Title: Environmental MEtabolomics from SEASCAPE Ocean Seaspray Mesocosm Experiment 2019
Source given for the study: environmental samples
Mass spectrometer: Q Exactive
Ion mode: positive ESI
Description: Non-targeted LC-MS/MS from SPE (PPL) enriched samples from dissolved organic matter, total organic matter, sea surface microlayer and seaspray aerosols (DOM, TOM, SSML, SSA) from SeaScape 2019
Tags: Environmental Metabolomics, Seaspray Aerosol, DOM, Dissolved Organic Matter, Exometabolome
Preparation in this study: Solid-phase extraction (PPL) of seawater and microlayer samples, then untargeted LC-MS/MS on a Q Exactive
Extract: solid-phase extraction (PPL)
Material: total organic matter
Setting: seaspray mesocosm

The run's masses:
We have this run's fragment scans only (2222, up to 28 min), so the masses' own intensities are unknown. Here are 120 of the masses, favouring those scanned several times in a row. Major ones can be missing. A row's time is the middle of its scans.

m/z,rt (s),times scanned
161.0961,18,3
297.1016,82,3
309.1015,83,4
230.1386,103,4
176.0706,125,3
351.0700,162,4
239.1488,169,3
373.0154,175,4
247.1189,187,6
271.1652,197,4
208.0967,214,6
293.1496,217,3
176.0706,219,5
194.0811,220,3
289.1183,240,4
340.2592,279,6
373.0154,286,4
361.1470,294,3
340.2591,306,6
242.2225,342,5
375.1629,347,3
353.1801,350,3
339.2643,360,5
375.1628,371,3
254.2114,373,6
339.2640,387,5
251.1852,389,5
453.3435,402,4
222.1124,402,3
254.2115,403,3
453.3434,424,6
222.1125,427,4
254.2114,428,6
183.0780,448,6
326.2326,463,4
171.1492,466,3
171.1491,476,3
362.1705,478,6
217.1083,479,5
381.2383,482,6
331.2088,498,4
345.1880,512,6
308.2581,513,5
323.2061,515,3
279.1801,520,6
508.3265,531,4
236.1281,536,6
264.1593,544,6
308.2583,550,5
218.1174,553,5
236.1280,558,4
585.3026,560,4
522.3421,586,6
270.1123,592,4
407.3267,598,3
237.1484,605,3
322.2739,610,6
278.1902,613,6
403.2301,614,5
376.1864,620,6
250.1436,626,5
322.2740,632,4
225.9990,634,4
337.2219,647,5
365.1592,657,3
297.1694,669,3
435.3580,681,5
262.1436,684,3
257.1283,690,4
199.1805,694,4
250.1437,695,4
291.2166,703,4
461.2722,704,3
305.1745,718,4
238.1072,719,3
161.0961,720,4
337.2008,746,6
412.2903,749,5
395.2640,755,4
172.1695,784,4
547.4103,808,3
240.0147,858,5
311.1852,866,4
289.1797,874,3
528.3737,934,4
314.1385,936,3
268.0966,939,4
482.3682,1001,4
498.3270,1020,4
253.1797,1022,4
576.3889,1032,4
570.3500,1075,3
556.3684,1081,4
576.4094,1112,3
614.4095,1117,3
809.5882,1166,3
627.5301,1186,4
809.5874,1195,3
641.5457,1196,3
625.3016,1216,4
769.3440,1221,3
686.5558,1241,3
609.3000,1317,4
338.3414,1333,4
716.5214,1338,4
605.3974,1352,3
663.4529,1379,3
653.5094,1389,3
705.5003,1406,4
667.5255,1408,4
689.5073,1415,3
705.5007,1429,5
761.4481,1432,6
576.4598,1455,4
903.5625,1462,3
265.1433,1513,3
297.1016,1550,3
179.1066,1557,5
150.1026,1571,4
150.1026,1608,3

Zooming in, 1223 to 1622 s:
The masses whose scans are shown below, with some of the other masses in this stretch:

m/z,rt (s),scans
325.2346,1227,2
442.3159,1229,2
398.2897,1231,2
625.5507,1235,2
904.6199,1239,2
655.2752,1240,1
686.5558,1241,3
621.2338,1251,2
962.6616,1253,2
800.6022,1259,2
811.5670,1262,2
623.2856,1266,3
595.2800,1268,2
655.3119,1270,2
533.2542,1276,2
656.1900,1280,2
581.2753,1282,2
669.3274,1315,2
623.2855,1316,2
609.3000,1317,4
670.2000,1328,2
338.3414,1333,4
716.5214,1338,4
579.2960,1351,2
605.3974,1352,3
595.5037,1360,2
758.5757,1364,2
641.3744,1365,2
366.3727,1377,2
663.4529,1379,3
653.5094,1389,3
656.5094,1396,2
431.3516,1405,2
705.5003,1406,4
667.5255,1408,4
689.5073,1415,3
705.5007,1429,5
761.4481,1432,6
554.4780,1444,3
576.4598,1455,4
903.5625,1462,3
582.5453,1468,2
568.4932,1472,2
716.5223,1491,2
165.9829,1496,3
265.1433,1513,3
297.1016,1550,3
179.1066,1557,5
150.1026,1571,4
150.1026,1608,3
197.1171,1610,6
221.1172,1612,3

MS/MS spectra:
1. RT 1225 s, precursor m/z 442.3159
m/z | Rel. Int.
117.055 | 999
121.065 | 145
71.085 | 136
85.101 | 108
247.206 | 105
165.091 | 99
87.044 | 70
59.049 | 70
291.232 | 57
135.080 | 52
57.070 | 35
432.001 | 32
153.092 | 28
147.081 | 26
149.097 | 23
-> [M+NH4]+ of C24H40O6; a weak lead is CCCCCCCCCc1ccc(OCCOCCOCCOCC(=O)OC)cc1 or something close to it.
Assigned peaks: 59.049: C3H7O+ | 71.085: C5H11+ | 85.101: C6H13+ | 87.044: C4H7O2+ | 117.055: C5H9O3+ | 121.065: C8H9O+ | 135.080: C9H11O+ | 165.091: C10H13O2+ | 247.206: C17H27O+ loss of C7H17NO5 | 291.232: C19H31O2+ loss of C5H13NO4
Chance of each structure for C24H40O6 [M+NH4]+: CCCCCCCCCc1ccc(OCCOCCOCCOCC(=O)OC)cc1, p=0.43 | CCCCCCC(C)(C)c1ccc(OCCOCCOCCOCC(=O)OC)cc1 (in silico), p=0.04 | not listed, p=0.53

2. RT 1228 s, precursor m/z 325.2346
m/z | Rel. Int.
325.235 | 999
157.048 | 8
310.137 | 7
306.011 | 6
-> C17H34NaO4+; most likely C17H34O4 as [M+Na]+. No structure assigned.

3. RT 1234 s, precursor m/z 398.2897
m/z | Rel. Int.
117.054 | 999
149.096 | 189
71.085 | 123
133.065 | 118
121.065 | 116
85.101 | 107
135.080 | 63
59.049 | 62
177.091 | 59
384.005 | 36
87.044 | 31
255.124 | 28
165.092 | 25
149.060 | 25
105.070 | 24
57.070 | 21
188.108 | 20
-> [M+NH4]+ of C22H36O5; a weak lead is methyl 2-[2-[2-(4-nonylphenoxy)ethoxy]ethoxy]acetate, CCCCCCCCCc1ccc(OCCOCCOCC(=O)OC)cc1 or something close to it.
Assigned peaks: 59.049: C3H7O+ | 71.085: C5H11+ | 85.101: C6H13+ | 117.054: C5H9O3+ | 121.065: C8H9O+ | 133.065: C9H9O+ | 135.080: C9H11O+ | 149.096: C10H13O+ | 177.091: C11H13O2+

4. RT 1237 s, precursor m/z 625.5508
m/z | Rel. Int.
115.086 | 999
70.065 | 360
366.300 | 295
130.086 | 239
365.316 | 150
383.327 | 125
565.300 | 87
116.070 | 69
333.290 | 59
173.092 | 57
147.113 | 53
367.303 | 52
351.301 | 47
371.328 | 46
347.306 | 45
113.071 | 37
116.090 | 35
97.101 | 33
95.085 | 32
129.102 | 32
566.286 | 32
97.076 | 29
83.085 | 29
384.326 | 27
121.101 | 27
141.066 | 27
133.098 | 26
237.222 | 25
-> C37H73N2O5+; most likely C37H72N2O5 as [M+H]+. No structure assigned.
Assigned peaks: 70.065: C4H8N+ | 115.086: C5H11N2O+ | 116.070: C5H10NO2+ | 130.086: C6H12NO2+ | 147.113: C6H15N2O2+ | 173.092: C7H13N2O3+ | 333.290: C21H37N2O+ | 351.301: C21H39N2O2+ | 365.316: C22H41N2O2+ | 366.300: C22H40NO3+ | 371.328: C21H43N2O3+ | 383.327: C22H43N2O3+
Chance of each structure for C37H72N2O5 [M+H]+: Ornithine-containing lipid, CC(C)CCCCCCCCCCCC(=O)OC(CCCCCCCCCCCC(C)C)CC(=O)NC(CCCN)C(=O)O, p=0.14 | CCCCCCCCCCCCCCCC(=O)OC(CCCCCCCC)CCCCCCC(=O)NC(CCCN)C(=O)O, p=0.04 | not listed, p=0.82

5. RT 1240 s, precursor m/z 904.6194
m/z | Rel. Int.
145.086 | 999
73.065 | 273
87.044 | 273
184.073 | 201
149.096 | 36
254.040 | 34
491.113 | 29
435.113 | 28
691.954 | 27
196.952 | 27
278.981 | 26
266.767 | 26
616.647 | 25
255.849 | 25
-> Fragments with one fitting formula: 145.086 C7H13O3+, 87.044 C4H7O2+, 73.065 C4H9O+. Formula: undetermined. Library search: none.

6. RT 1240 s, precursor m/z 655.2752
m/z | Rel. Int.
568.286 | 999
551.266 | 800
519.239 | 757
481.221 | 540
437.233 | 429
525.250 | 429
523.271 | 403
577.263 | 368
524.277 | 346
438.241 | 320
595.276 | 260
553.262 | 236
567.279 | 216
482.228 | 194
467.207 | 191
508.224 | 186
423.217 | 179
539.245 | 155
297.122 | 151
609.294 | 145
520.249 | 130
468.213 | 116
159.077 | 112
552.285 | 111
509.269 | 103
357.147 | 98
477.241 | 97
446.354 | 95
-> Fragments with one fitting formula: 159.077 C6H11N2O3+. Formula: undetermined. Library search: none.

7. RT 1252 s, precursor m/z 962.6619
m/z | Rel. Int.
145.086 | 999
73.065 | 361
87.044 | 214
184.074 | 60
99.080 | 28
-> Fragments with one fitting formula: 145.086 C7H13O3+, 87.044 C4H7O2+, 73.065 C4H9O+. Formula: undetermined. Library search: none.

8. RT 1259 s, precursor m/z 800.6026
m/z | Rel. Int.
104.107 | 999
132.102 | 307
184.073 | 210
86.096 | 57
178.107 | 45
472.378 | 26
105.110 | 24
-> Tentative composition C48H82NO8+.
Assigned peaks: 86.096: C5H12N+ | 104.107: C5H14NO+ | 132.102: C6H14NO2+ | 178.107: C7H16NO4+

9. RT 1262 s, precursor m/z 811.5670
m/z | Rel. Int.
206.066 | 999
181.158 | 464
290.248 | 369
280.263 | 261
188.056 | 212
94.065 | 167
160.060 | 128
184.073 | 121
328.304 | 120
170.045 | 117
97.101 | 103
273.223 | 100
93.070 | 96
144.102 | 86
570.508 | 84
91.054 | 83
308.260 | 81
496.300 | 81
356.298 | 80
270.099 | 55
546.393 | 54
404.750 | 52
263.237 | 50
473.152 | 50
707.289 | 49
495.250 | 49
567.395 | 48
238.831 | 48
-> Fragments with one fitting formula: 160.060 C6H10NO4+, 144.102 C7H14NO2+, 97.101 C7H13+, 94.065 C6H8N+, 93.070 C7H9+, 91.054 C7H7+. Formula: undetermined. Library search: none.

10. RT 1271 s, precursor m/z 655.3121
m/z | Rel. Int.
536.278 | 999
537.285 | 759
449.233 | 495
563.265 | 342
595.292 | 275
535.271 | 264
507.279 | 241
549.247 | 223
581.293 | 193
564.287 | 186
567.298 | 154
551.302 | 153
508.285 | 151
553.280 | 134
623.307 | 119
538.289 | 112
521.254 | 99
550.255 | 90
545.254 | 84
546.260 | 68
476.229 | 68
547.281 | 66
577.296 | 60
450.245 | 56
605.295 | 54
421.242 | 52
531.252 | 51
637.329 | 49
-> Tentative composition C37H43N4O7+. This scan alone may not settle the call.
Assigned peaks: 508.285: C34H38NO3+ loss of C3H5N3O4 | 546.260: C31H36N3O6+ loss of C6H7NO | 547.281: C32H39N2O6+ loss of C5H4N2O | 549.247: C30H35N3O7+• | 550.255: C30H36N3O7+ loss of C7H7N | 551.302: C34H39N4O3+ loss of C3H4O4 | 553.280: C33H37N4O4+ loss of C4H6O3 | 563.265: C34H35N4O4+ loss of C3H8O3 | 564.287: C35H38N3O4+ loss of C2H5NO3 | 595.292: C35H39N4O5+ loss of C2H4O2 | 605.295: C33H41N4O7+ loss of C4H2

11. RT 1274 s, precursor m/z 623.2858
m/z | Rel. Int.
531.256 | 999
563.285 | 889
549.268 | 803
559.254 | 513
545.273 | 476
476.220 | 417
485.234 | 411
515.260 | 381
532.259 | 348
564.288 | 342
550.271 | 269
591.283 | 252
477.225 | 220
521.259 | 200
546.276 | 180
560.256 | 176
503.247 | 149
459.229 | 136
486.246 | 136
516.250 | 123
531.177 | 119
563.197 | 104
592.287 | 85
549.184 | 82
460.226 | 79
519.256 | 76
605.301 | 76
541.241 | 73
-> Tentative composition C36H39N4O6+.

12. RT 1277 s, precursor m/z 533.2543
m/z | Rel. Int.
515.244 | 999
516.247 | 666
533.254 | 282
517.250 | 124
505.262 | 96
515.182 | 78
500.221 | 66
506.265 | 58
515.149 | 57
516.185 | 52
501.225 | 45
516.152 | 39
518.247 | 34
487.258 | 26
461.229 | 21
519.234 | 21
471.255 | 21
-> C33H33N4O3+; most likely C33H32N4O3 as [M+H]+. No structure assigned. This scan alone may not settle the call.
Assigned peaks: 515.244: C33H31N4O2+ loss of H2O | 533.254: C33H33N4O3+ (precursor)

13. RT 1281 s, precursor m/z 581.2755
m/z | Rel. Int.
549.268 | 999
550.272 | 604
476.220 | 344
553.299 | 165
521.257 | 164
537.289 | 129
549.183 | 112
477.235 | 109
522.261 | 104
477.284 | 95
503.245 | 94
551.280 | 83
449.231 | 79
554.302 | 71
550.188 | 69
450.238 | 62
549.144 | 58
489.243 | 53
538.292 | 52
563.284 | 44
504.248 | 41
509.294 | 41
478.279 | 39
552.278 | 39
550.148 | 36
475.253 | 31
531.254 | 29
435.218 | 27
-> Tentative composition C34H37N4O5+. This scan alone may not settle the call.

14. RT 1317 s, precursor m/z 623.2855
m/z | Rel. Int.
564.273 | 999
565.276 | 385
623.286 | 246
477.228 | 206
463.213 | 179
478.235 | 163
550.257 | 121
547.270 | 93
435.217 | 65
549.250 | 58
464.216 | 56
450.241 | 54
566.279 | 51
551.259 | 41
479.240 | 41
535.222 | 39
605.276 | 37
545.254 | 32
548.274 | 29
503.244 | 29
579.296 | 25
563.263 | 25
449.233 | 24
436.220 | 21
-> Tentative composition C36H39N4O6+.

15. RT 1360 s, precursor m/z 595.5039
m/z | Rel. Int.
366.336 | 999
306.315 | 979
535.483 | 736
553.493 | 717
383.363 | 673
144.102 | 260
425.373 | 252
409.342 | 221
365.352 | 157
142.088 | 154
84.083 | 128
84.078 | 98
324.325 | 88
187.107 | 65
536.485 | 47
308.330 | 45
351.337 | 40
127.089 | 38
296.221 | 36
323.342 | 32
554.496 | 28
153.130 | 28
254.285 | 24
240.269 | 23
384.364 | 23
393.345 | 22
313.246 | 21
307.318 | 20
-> Tentative composition C35H67N2O5+.
Assigned peaks: 144.102: C7H14NO2+ | 187.107: C8H15N2O3+ | 306.315: C21H40N+ | 308.330: C21H42N+ | 324.325: C21H42NO+ | 351.337: C22H43N2O+ | 365.352: C23H45N2O+ | 366.336: C23H44NO2+ | 383.363: C23H47N2O2+ | 409.342: C24H45N2O3+ loss of C11H22O2 | 425.373: C25H49N2O3+ loss of C10H18O2 | 535.483: C33H63N2O3+ loss of C2H4O2 | 553.493: C33H65N2O4+ loss of C2H2O

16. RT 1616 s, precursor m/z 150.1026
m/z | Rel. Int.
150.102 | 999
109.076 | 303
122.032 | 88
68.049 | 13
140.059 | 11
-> Ion formula C8H12N3+; adduct and structure open.
Assigned peaks: 68.049: C4H6N+ loss of C4H6N2 | 109.076: C6H9N2+ loss of C2H3N | 150.102: C8H12N3+ (precursor)

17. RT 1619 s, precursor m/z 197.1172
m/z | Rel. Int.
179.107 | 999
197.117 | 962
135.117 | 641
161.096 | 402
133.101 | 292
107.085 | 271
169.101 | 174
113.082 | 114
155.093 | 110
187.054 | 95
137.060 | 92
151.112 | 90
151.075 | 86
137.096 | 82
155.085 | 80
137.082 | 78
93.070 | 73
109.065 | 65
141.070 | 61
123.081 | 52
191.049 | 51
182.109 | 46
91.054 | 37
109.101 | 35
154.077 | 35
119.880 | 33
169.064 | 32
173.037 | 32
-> Formula C11H16O3, ion [M+H]+. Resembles Loliolide (CC1(C)CC(O)CC2(C)OC(=O)C=C12) but not peak for peak; possibly an isomer.
Assigned peaks: 91.054: C7H7+ loss of C4H10O3 | 93.070: C7H9+ loss of C4H8O3 | 107.085: C8H11+ loss of C3H6O3 | 109.065: C7H9O+ loss of C4H8O2 | 109.101: C8H13+ loss of C3H4O3 | 123.081: C8H11O+ loss of C3H6O2 | 133.101: C10H13+ loss of CH2O2 + H2O | 135.117: C10H15+ loss of CH2O3 | 137.060: C8H9O2+ loss of C3H8O | 137.096: C9H13O+ loss of C2H4O2 | 151.075: C9H11O2+ loss of C2H6O | 151.112: C10H15O+ loss of CH2O2 | 161.096: C11H13O+ loss of 2 H2O | 179.107: C11H15O2+ loss of H2O | 197.117: C11H17O3+ (precursor)

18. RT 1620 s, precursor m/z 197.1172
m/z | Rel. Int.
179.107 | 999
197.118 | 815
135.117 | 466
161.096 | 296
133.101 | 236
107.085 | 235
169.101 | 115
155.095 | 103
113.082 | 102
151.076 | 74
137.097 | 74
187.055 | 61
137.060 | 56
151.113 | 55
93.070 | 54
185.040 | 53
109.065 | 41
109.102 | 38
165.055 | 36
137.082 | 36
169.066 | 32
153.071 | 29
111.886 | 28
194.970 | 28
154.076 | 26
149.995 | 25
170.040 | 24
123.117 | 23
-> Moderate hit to Loliolide, C1C(O)CC(C)(C)C2=CC(=O)OC12C; C11H16O3 as [M+H]+. The formula is firmer than the structure.
Assigned peaks: 93.070: C7H9+ loss of C4H8O3 | 107.085: C8H11+ loss of C3H6O3 | 109.065: C7H9O+ loss of C4H8O2 | 109.102: C8H13+ loss of C3H4O3 | 123.117: C9H15+ loss of C2H2O3 | 133.101: C10H13+ loss of CH2O2 + H2O | 135.117: C10H15+ loss of CH2O3 | 137.060: C8H9O2+ loss of C3H8O | 137.097: C9H13O+ loss of C2H4O2 | 151.076: C9H11O2+ loss of C2H6O | 151.113: C10H15O+ loss of CH2O2 | 161.096: C11H13O+ loss of 2 H2O | 179.107: C11H15O2+ loss of H2O | 197.118: C11H17O3+ (precursor)

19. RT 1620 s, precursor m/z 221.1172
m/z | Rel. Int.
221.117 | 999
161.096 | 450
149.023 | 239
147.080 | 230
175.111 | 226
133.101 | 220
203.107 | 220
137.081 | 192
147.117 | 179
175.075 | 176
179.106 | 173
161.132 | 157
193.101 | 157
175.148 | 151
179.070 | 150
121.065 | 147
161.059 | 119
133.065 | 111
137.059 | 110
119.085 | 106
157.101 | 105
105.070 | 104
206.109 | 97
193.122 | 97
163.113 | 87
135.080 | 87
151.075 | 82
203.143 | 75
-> Ion formula C13H17O3+; adduct and structure open.
Assigned peaks: 105.070: C8H9+ loss of C5H8O3 | 119.085: C9H11+ loss of C4H6O3 | 121.065: C8H9O+ loss of C5H8O2 | 133.065: C9H9O+ loss of C4H8O2 | 133.101: C10H13+ loss of C3H4O3 | 135.080: C9H11O+ loss of C4H6O2 | 137.059: C8H9O2+ loss of C5H8O | 147.080: C10H11O+ loss of C3H6O2 | 147.117: C11H15+ loss of C2H2O3 | 149.023: C8H5O3+ loss of C5H12 | 151.075: C9H11O2+ loss of C4H6O | 157.101: C12H13+ loss of CH2O2 + H2O | 161.059: C10H9O2+ loss of C3H8O | 161.096: C11H13O+ loss of C2H4O2 | 163.113: C11H15O+ loss of C2H2O2 | 175.075: C11H11O2+ loss of C2H6O | 175.111: C12H15O+ loss of CH2O2 | 179.070: C10H11O3+ loss of C3H6 | 179.106: C11H15O2+ loss of C2H2O | 193.122: C12H17O2+ loss of CO | 203.107: C13H15O2+ loss of H2O | 221.117: C13H17O3+ (precursor)

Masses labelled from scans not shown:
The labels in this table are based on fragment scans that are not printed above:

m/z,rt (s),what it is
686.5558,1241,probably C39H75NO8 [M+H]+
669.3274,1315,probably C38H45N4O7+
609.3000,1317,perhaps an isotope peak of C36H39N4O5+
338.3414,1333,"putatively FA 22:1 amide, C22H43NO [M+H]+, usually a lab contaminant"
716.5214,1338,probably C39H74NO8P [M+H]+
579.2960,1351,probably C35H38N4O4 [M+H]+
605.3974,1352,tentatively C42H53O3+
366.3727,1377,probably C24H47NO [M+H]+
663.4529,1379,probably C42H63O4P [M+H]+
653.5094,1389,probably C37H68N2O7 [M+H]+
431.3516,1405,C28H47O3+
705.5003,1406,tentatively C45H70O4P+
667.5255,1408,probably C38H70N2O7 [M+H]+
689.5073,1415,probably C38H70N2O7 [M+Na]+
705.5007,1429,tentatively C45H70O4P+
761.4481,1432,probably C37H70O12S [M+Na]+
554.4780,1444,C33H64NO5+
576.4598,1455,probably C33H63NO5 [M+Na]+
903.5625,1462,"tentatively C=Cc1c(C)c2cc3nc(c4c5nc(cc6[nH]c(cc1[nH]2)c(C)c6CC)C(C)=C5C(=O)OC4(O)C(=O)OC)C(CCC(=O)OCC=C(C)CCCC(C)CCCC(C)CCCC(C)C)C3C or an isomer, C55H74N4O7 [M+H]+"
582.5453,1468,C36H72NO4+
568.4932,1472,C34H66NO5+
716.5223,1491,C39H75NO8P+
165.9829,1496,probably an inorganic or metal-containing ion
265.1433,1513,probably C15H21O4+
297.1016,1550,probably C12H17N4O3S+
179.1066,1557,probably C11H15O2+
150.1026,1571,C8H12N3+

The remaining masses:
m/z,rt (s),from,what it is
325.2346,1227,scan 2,probably C17H34O4 [M+Na]+
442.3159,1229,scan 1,"tentatively CCCCCCCCCc1ccc(OCCOCCOCCOCC(=O)OC)cc1 or an isomer, C24H40O6 [M+NH4]+, usually a lab contaminant"
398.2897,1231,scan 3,"tentatively methyl 2-[2-[2-(4-nonylphenoxy)ethoxy]ethoxy]acetate or an isomer, C22H36O5 [M+NH4]+, usually a lab contaminant"
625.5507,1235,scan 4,probably C37H72N2O5 [M+H]+
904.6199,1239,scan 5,unassigned
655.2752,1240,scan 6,unassigned
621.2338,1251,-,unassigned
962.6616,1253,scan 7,unassigned
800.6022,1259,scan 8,tentatively C48H82NO8+
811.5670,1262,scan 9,unassigned
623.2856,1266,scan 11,tentatively C36H39N4O6+
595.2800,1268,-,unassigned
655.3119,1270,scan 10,tentatively C37H43N4O7+
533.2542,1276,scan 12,probably C33H32N4O3 [M+H]+
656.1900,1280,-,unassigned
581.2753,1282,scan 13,tentatively C34H37N4O5+
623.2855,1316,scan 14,tentatively C36H39N4O6+
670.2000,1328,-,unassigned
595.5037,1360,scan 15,tentatively C35H67N2O5+
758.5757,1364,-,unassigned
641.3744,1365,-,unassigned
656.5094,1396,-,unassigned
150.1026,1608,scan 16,C8H12N3+
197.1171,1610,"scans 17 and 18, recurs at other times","tentatively Loliolide or an isomer, C11H16O3 [M+H]+ (perhaps background, or a peak's tail)"
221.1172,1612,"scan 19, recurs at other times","C13H17O3+ (perhaps background, or a peak's tail)"